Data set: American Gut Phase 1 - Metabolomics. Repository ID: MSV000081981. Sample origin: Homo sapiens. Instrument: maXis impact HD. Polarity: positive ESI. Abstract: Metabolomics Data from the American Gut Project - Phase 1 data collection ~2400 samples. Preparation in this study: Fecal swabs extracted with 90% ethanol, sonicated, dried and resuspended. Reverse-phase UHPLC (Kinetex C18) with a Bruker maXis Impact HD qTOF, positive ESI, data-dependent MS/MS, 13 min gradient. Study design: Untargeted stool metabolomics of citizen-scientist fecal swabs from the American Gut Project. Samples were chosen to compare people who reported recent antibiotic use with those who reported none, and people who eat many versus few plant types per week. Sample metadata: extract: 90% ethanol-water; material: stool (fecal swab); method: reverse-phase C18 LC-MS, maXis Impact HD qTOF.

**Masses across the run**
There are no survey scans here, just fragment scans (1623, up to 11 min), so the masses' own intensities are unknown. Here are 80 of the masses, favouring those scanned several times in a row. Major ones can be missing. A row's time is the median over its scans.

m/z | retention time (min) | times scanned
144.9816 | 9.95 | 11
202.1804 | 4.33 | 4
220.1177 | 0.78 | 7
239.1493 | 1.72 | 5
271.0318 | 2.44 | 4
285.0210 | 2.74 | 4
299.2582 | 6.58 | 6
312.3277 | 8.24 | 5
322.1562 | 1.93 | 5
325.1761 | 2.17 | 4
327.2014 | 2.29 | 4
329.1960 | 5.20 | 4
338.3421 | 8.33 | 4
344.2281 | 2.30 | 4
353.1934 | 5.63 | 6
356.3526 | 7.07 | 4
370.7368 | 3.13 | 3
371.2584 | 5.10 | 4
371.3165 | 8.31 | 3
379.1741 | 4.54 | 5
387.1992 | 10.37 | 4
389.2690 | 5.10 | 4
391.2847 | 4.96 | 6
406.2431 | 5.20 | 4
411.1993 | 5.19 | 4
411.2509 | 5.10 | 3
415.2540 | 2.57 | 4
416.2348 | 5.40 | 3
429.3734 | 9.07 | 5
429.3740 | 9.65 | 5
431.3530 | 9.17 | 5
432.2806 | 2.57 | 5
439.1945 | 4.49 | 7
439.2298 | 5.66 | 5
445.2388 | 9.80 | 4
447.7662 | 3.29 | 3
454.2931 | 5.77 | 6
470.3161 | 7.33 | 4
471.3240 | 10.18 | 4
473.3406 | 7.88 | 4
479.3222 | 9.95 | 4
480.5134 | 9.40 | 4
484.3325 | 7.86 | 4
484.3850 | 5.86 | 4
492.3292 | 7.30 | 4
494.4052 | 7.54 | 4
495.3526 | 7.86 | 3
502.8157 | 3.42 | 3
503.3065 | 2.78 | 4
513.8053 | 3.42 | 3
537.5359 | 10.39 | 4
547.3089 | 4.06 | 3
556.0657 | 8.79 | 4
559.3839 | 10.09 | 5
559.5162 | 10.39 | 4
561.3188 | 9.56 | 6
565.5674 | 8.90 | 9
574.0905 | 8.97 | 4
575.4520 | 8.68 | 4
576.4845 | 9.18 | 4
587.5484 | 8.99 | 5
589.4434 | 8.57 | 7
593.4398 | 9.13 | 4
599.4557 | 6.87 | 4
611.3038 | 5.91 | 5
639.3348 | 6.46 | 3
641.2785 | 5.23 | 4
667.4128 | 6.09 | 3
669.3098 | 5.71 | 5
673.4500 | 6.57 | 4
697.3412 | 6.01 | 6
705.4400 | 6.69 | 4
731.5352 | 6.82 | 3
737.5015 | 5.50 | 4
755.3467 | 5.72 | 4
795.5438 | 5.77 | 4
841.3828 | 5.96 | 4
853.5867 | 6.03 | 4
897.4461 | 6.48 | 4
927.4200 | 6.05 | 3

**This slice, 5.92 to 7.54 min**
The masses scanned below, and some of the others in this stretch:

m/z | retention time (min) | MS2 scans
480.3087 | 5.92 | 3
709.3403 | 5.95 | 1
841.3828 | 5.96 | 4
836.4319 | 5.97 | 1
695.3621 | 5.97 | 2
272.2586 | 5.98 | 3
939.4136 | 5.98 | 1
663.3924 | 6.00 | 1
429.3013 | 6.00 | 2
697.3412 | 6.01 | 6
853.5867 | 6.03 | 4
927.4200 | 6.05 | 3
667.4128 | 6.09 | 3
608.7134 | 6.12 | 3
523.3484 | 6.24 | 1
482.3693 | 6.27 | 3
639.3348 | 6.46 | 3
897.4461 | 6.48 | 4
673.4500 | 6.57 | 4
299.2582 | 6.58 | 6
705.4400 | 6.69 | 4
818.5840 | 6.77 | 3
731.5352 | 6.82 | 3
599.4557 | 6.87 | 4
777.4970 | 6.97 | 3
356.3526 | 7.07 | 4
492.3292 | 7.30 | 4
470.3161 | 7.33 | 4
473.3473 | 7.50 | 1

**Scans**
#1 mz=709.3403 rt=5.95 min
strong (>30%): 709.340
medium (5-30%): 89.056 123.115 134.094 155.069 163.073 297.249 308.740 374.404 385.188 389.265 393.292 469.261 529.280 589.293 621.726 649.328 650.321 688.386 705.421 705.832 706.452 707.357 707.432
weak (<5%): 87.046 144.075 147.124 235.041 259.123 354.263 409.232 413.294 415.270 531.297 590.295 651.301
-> Ion formula probably C34H54NaO14+. A better scan would help confirm this.

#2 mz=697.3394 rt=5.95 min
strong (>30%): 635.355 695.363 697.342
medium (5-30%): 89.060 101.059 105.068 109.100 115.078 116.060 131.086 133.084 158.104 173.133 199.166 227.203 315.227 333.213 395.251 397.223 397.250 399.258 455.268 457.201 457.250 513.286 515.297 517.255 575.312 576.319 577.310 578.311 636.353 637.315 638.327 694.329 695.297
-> Ion formula probably C33H54NaO14+. A better scan would help confirm this.

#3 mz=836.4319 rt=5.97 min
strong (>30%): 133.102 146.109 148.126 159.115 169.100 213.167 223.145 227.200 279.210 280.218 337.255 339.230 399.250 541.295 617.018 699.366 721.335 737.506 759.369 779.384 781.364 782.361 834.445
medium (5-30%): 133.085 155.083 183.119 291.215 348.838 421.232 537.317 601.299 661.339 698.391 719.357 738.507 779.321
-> Ion formula probably C39H66NO18+. A better scan would help confirm this.

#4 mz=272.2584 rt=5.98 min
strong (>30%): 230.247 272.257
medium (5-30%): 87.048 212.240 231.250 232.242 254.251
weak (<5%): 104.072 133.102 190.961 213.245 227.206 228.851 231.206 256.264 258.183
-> The ion is C16H34NO2+. A better scan would help confirm this. Estimated probability 0.96.
Peak formulas, by exact mass:
- 272.257: precursor
- 230.247: C14H32NO+ loss of C2H2O

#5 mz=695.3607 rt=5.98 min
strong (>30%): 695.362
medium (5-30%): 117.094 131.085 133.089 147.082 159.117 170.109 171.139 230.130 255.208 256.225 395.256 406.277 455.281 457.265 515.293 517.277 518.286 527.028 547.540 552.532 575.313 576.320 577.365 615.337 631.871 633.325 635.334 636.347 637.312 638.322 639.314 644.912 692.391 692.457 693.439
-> The ion is C36H55O13+. A better scan would help confirm this.

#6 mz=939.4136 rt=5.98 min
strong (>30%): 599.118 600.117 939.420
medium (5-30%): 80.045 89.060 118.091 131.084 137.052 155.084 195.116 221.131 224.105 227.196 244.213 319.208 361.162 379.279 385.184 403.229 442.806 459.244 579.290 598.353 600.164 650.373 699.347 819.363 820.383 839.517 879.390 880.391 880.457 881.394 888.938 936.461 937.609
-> Precursor loses C2H4O2 to 879.390. Fragments with one fitting formula: 89.060 C4H9O2+. Often a marker: 89.060 (polyethylene glycol unit); isomers are possible.

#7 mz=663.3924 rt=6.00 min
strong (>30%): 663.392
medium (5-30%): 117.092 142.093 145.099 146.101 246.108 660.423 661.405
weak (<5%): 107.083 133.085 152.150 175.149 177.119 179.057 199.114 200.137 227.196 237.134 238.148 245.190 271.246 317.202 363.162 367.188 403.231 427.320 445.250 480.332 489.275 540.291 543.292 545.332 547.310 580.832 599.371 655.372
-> Ion formula probably C33H59O13+. A better scan would help confirm this.

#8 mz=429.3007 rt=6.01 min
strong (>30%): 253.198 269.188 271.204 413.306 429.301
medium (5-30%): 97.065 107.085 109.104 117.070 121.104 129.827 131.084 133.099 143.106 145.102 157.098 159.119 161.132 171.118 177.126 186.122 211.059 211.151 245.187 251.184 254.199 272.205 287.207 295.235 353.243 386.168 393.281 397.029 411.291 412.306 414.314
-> The ion is C27H41O4+. A better scan would help confirm this.

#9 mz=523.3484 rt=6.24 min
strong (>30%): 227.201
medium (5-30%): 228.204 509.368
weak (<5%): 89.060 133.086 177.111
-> Likely formula C26H50O10 ([M+H]+, ion C26H51O10+). Estimated probability 0.95.
Peak formulas, by exact mass:
- 227.201: C14H27O2+
Chance of each structure for C26H50O10 [M+H]+:
- polysorbate 20, CCCCCCCCCCCC(=O)OCCOCC(OCCO)C1OCC(OCCO)C1OCCO (0.36)
- CCCCCCCCCCCC(=O)OCCOCCOCCOCCOCCOCCOCC(=O)O (0.19)
- none of these (0.45)

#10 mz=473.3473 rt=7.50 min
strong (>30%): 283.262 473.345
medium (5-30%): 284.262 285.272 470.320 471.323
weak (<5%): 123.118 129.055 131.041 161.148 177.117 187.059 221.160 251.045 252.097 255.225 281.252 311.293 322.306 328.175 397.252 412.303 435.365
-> The ion is C26H49O7+. Another ion of the same compound would help confirm this. Estimated probability 0.92.
Peak formulas, by exact mass:
- 473.345: precursor
- 283.262: C18H35O2+ loss of C8H14O5
- 187.059: C8H11O5+

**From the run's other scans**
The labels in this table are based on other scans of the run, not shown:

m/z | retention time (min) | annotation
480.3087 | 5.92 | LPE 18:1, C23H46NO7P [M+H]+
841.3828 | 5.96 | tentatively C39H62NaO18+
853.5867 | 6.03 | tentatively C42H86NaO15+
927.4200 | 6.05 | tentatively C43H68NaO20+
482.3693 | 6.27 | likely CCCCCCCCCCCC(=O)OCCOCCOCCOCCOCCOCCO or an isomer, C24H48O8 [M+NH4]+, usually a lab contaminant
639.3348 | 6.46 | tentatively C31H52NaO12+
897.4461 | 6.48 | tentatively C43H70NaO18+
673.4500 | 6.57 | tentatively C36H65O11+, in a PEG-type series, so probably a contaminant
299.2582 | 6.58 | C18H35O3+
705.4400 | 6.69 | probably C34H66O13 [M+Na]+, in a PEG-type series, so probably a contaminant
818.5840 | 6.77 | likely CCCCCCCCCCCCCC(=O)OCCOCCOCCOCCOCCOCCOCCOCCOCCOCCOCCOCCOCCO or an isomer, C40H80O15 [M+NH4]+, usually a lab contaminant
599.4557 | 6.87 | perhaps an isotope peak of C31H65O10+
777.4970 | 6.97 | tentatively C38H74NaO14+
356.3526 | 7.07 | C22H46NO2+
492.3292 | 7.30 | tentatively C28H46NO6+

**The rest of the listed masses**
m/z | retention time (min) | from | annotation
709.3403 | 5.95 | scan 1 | tentatively C34H54NaO14+
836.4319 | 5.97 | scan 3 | tentatively C39H66NO18+
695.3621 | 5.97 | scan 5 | probably C36H55O13+
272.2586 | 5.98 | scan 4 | probably C16H34NO2+
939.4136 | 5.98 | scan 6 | no label
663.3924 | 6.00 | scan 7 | tentatively C33H59O13+
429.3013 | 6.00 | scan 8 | probably C27H41O4+
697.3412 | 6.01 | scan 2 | tentatively C33H54NaO14+
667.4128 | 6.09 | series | probably an ethoxylated polymer, one of a series 44.026 Da apart in neutral mass
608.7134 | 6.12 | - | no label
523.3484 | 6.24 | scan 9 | probably C26H50O10 [M+H]+
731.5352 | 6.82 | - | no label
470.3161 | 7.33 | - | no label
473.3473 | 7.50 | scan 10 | probably C26H49O7+